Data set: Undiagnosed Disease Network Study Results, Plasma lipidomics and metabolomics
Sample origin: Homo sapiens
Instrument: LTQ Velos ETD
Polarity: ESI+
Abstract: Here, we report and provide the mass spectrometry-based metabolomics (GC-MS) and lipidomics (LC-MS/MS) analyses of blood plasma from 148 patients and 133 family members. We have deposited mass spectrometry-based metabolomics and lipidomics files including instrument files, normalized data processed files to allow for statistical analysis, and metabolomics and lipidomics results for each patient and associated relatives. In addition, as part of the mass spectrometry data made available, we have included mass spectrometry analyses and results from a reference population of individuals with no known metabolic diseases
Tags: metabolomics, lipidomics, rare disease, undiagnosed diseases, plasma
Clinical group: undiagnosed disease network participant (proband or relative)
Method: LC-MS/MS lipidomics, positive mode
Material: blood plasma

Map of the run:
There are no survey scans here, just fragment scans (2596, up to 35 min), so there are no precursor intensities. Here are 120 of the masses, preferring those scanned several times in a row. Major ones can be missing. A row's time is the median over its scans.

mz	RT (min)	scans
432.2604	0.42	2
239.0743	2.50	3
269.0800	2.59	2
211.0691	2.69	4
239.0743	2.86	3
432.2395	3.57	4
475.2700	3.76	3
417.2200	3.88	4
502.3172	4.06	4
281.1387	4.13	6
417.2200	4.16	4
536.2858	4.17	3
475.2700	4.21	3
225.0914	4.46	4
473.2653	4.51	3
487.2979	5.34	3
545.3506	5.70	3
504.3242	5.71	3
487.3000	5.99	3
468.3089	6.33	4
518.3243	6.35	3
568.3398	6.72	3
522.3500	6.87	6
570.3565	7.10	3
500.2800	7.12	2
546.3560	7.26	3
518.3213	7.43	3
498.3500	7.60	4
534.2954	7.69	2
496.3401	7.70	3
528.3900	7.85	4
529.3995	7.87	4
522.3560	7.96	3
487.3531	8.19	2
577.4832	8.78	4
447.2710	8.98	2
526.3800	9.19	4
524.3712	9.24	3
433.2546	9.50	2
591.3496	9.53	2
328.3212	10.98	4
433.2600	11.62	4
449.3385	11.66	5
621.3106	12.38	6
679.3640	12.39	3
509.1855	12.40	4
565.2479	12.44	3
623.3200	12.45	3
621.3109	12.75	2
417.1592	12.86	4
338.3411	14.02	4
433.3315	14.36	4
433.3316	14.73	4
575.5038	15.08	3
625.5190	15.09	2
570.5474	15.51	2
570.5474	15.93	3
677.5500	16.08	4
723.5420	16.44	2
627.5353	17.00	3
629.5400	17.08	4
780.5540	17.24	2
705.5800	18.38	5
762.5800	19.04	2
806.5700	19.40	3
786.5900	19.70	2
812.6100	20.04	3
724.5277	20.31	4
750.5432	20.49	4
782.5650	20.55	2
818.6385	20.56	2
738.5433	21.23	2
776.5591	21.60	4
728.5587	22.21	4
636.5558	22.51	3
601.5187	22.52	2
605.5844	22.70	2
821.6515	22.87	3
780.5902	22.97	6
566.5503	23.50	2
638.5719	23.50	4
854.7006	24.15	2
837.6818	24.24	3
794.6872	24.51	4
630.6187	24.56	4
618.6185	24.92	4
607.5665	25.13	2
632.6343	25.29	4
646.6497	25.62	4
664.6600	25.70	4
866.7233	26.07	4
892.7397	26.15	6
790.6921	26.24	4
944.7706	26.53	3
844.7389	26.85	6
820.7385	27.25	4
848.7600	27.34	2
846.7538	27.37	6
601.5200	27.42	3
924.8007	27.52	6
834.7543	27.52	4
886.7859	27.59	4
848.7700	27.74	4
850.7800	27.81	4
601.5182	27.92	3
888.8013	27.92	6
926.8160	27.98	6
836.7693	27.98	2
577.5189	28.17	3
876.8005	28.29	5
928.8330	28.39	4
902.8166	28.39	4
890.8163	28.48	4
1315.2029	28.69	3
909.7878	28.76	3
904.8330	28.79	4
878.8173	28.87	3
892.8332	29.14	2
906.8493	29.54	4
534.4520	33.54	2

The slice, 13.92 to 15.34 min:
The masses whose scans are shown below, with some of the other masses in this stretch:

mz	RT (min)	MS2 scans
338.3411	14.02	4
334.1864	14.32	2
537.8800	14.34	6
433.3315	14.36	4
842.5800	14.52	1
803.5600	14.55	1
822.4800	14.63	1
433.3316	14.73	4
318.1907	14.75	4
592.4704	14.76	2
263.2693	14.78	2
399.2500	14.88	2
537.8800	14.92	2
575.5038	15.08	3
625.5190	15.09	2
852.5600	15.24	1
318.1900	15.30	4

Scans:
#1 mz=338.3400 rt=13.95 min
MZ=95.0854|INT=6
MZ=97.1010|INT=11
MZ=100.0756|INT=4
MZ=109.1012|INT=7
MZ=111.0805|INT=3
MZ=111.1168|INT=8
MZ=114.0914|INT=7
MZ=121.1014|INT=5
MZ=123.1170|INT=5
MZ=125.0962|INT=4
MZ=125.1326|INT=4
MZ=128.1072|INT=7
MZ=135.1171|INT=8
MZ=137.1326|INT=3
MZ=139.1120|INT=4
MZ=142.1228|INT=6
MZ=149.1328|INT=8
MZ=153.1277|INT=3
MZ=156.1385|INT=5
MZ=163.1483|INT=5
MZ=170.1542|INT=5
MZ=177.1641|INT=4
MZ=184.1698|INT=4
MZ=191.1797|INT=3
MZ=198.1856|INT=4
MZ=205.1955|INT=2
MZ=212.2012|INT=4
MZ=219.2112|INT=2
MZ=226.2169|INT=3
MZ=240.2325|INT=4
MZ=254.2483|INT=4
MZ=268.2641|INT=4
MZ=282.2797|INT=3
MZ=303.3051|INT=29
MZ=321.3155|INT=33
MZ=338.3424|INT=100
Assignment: Lipid FA 22:1 amide (C22H43NO, [M+H]+), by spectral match. The chain is known only by its carbons and double bonds. Class: fatty acid amide.
Fragment ions:
338.3424 precursor
321.3155 C22H41O+ (NH3 lost)
303.3051 C22H39+ (H2O + NH3 lost)
282.2797 C18H36NO+ (C4H8 lost)
268.2641 C17H34NO+ (C5H10 lost)
254.2483 C16H32NO+ (C6H12 lost)
240.2325 C15H30NO+ (C7H14 lost)
226.2169 C14H28NO+
212.2012 C13H26NO+
198.1856 C12H24NO+
184.1698 C11H22NO+
177.1641 C13H21+
170.1542 C10H20NO+
163.1483 C12H19+
156.1385 C9H18NO+
153.1277 C10H17O+
149.1328 C11H17+
142.1228 C8H16NO+
139.1120 C9H15O+
137.1326 C10H17+
135.1171 C10H15+
128.1072 C7H14NO+
125.1326 C9H17+
123.1170 C9H15+
121.1014 C9H13+
114.0914 C6H12NO+
111.1168 C8H15+
109.1012 C8H13+
97.1010 C7H13+

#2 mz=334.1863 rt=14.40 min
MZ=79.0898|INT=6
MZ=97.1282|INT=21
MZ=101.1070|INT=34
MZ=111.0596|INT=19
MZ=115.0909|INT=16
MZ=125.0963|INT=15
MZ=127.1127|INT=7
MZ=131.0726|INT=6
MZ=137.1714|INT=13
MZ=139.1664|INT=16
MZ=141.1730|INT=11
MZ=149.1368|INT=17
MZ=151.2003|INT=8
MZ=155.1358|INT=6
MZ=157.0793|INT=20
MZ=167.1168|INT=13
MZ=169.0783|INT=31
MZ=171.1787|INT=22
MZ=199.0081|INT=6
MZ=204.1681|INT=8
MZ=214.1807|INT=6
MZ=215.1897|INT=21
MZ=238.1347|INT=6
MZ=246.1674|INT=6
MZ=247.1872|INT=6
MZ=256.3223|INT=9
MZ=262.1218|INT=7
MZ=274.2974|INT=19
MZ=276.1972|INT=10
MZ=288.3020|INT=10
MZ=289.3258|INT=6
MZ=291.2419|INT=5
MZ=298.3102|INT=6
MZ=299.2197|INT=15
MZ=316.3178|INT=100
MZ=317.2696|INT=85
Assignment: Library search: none. No confident formula. Low-mass fragments fit 125.0963 C8H13O+, 101.1070 C5H13N2+.

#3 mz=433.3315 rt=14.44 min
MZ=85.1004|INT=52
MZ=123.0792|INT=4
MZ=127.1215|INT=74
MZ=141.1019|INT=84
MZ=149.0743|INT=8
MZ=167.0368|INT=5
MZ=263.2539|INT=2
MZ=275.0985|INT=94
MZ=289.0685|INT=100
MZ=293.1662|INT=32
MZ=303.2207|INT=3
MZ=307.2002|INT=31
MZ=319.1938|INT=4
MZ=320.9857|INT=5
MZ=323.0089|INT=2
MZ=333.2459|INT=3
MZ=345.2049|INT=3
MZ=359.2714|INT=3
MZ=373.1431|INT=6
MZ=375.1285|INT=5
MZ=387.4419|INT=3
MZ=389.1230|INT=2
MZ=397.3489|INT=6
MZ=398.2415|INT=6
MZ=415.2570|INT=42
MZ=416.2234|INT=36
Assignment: Tentative composition C27H45O4+. A better scan would help confirm this. Much of the strong signal is not assigned to this ion.

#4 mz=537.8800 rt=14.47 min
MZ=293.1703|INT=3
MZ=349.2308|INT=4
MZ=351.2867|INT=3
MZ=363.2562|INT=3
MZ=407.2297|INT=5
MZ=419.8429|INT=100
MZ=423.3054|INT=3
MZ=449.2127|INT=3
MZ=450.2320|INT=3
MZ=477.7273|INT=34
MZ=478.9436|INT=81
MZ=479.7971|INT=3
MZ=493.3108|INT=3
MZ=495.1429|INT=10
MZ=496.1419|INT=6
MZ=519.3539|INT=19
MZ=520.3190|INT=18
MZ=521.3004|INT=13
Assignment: Likely inorganic or metal-containing ion. (p = 0.80)

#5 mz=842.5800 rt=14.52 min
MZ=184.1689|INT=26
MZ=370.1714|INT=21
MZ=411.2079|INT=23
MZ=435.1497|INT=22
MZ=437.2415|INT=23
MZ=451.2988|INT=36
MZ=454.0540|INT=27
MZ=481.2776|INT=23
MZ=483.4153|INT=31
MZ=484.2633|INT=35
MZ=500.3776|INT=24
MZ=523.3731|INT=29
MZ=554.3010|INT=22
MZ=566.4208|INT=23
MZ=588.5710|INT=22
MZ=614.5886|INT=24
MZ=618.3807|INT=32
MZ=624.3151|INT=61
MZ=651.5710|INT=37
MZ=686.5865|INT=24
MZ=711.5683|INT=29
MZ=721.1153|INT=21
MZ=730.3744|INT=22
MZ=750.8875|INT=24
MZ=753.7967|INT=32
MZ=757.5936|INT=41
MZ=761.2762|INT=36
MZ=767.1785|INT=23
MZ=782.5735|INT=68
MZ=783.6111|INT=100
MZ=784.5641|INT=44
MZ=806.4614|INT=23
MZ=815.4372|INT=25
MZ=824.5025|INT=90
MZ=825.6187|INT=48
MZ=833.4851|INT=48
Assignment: Tentative composition C50H76N5O6+. This ion alone may not settle the call.

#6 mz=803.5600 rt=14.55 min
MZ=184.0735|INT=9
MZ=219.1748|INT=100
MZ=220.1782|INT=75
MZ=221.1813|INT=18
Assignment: Tentatively Irganox 3114, CC(C)(C)c1cc(Cn2c(=O)n(Cc3cc(C(C)(C)C)c(O)c(C(C)(C)C)c3)c(=O)n(Cc3cc(C(C)(C)C)c(O)c(C(C)(C)C)c3)c2=O)cc(C(C)(C)C)c1O or a related isomer (C48H69N3O6, [M+NH4]+). What was isolated is the M+2 isotope of that ion. (p = 0.52)

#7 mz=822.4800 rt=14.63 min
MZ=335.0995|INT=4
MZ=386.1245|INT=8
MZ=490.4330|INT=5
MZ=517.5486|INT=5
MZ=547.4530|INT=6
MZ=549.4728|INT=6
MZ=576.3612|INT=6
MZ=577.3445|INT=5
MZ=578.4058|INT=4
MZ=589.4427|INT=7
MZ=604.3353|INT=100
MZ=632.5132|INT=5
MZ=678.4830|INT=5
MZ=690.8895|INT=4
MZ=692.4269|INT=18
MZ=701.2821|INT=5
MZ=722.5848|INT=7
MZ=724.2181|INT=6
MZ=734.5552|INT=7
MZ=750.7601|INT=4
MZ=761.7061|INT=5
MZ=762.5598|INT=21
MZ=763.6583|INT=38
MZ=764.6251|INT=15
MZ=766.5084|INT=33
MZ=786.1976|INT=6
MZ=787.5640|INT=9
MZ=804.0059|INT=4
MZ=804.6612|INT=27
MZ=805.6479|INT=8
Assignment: Tentative composition C48H69KN3O6+. This ion alone may not settle the call.

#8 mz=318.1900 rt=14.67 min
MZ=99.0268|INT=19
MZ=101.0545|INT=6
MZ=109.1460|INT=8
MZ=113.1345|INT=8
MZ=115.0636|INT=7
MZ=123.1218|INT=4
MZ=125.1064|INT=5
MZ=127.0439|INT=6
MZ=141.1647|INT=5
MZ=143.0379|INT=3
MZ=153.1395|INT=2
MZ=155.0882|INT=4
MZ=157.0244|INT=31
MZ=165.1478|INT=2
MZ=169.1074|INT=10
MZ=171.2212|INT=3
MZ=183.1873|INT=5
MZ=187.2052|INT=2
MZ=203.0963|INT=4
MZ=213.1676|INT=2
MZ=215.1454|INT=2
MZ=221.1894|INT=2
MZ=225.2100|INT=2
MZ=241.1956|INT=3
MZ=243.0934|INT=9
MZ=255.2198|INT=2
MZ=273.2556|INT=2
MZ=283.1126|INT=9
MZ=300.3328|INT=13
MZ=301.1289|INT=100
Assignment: Ion formula C15H28NO6+; adduct and structure open. A better scan would help confirm this. Much of the strong signal is not assigned to this ion.

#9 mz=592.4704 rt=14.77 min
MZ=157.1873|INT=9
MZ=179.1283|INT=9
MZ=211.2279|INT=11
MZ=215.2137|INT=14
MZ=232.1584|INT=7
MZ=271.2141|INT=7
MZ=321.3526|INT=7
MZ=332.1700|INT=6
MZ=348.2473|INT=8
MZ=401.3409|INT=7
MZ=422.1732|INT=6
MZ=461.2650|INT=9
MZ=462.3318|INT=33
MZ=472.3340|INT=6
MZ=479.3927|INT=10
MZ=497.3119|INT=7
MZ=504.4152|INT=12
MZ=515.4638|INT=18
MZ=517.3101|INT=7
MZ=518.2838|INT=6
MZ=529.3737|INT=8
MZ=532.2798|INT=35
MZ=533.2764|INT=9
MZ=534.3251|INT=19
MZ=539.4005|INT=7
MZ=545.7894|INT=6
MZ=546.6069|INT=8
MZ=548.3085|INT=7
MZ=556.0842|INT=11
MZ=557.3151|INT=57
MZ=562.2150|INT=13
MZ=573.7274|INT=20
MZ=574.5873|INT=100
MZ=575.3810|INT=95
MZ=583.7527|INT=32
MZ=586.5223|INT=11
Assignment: Ion formula C32H67NO6P+; adduct and structure open. A better scan would help confirm this.

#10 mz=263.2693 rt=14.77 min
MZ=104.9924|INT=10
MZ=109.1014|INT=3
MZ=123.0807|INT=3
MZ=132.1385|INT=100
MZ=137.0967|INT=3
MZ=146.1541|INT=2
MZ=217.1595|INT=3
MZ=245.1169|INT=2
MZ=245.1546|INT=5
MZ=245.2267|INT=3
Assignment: Tentative composition C14H35N2O2+. (p = 0.74).
Fragment ions:
132.1385 C7H18NO+

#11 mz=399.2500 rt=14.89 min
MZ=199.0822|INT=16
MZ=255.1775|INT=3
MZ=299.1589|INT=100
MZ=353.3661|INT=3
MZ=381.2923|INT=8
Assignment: Tentative composition C18H40O7P+.

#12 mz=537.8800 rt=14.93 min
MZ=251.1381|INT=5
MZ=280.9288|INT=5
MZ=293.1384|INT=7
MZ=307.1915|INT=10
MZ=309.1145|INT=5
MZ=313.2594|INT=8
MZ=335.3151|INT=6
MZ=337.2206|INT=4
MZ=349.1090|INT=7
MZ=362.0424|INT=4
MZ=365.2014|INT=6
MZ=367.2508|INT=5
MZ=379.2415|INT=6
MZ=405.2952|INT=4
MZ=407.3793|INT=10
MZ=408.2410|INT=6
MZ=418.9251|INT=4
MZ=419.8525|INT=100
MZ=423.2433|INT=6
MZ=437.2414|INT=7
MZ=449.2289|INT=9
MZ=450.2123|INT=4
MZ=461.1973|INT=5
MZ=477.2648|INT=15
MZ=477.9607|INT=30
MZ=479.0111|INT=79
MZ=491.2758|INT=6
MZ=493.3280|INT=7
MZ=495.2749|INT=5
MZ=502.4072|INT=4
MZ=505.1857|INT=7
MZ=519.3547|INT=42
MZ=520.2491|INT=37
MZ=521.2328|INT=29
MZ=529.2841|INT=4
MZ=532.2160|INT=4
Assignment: Likely inorganic or metal-containing ion. A better scan would help confirm this. (p = 0.78)

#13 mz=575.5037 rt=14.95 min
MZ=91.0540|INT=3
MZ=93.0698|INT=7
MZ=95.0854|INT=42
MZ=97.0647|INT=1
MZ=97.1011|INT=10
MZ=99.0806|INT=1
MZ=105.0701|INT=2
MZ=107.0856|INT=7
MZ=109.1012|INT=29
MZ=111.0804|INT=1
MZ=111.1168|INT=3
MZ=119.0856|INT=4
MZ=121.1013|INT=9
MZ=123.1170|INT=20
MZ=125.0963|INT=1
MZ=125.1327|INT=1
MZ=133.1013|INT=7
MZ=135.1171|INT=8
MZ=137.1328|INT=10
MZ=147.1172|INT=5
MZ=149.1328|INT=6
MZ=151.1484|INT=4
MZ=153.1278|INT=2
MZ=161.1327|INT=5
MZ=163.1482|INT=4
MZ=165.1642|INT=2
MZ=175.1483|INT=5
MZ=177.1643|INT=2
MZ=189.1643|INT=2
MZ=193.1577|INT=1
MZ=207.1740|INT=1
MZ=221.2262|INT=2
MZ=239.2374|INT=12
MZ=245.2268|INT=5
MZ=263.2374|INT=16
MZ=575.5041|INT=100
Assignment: Ion formula C37H67O4+; adduct and structure open. (p = 0.99). Likely class: Glycerolipids.
Fragment ions:
575.5041 precursor
263.2374 C18H31O+
245.2268 C18H29+
239.2374 C16H31O+
221.2262 C16H29+
189.1643 C14H21+
175.1483 C13H19+
165.1642 C12H21+
163.1482 C12H19+
161.1327 C12H17+
153.1278 C10H17O+
151.1484 C11H19+
149.1328 C11H17+
147.1172 C11H15+
137.1328 C10H17+
135.1171 C10H15+
133.1013 C10H13+
123.1170 C9H15+
121.1013 C9H13+
119.0856 C9H11+
111.1168 C8H15+
109.1012 C8H13+
107.0856 C8H11+
105.0701 C8H9+
97.1011 C7H13+
95.0854 C7H11+
93.0698 C7H9+
91.0540 C7H7+

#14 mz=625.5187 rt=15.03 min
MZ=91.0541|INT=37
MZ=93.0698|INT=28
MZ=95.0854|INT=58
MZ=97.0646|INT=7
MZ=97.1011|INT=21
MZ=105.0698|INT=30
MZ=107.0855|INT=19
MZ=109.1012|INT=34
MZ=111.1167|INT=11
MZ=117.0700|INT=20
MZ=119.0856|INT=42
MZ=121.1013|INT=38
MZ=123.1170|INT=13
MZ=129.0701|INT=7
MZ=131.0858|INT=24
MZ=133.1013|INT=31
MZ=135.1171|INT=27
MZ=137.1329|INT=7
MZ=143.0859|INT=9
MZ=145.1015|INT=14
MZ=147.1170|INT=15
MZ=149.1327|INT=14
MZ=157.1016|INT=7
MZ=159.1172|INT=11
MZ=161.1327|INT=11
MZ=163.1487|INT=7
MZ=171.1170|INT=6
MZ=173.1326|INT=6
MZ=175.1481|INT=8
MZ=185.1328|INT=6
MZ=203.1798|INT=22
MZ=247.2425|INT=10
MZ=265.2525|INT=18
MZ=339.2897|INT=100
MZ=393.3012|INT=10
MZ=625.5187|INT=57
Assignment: C41H69O4+; most likely C41H70O5 as [M+H-H2O]+. No structure assigned. (p = 0.98). Likely class: Glycerolipids.
Fragment ions:
625.5187 precursor
393.3012 C24H41O4+
339.2897 C21H39O3+
265.2525 C18H33O+
247.2425 C18H31+
203.1798 C15H23+
185.1328 C14H17+
175.1481 C13H19+
173.1326 C13H17+
171.1170 C13H15+
163.1487 C12H19+
161.1327 C12H17+
159.1172 C12H15+
157.1016 C12H13+
149.1327 C11H17+
147.1170 C11H15+
145.1015 C11H13+
143.0859 C11H11+
137.1329 C10H17+
135.1171 C10H15+
133.1013 C10H13+
131.0858 C10H11+
129.0701 C10H9+
123.1170 C9H15+
121.1013 C9H13+
119.0856 C9H11+
117.0700 C9H9+
111.1167 C8H15+
109.1012 C8H13+
107.0855 C8H11+
105.0698 C8H9+
97.1011 C7H13+
97.0646 C6H9O+
95.0854 C7H11+
93.0698 C7H9+
91.0541 C7H7+

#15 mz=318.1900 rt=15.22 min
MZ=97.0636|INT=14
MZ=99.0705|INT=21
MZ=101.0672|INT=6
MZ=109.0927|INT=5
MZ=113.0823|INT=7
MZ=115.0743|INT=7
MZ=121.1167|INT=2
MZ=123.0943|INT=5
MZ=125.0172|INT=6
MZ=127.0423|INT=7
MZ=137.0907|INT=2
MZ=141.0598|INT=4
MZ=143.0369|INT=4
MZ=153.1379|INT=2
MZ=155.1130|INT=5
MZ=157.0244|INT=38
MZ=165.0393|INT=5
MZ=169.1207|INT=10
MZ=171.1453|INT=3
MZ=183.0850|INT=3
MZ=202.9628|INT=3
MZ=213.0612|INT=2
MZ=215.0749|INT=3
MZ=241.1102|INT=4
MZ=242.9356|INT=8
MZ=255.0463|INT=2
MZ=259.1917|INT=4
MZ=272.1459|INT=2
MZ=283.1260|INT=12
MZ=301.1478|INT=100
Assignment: Ion formula C15H28NO6+; adduct and structure open. A better scan would help confirm this. Much of the strong signal is not assigned to this ion.

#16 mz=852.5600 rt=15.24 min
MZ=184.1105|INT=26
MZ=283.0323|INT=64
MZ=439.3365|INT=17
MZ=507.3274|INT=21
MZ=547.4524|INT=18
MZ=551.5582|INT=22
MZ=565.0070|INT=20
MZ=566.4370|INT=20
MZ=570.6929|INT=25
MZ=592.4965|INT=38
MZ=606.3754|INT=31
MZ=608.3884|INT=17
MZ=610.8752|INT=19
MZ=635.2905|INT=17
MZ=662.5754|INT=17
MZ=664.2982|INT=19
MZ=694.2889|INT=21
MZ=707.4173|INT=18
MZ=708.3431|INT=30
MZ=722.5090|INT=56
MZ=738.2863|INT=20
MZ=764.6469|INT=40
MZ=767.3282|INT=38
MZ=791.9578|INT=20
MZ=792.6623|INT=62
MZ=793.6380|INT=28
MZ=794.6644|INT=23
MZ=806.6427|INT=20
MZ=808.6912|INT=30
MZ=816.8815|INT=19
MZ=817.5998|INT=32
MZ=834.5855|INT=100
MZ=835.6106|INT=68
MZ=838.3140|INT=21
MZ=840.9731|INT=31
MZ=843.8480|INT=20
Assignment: Tentative composition C43H83NO13P+. This ion alone may not settle the call.

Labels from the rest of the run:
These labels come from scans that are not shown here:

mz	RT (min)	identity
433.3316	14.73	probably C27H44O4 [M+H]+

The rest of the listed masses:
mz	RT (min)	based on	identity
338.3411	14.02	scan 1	putatively FA 22:1 amide, C22H43NO [M+H]+, usually a lab contaminant
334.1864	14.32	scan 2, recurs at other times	unassigned (perhaps background, or a peak's tail)
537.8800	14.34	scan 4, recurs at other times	probably an inorganic or metal-containing ion (perhaps background, or a peak's tail)
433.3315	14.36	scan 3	tentatively C27H45O4+ (the spectrum may be mixed)
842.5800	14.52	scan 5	tentatively C50H76N5O6+
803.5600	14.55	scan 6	perhaps an isotope peak of C48H73N4O6+
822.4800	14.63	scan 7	tentatively C48H69KN3O6+
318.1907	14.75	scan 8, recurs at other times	probably C15H28NO6+ (the spectrum may be mixed) (perhaps background, or a peak's tail)
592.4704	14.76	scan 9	probably C32H67NO6P+
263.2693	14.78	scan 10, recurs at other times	tentatively C14H35N2O2+ (perhaps background, or a peak's tail)
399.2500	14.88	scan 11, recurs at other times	tentatively C18H40O7P+ (perhaps background, or a peak's tail)
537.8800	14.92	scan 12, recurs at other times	probably an inorganic or metal-containing ion (perhaps background, or a peak's tail)
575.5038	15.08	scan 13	C37H67O4+
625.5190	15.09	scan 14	probably C41H70O5 [M+H-H2O]+
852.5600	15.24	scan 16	tentatively C43H83NO13P+
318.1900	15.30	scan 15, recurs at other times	probably C15H28NO6+ (the spectrum may be mixed) (perhaps background, or a peak's tail)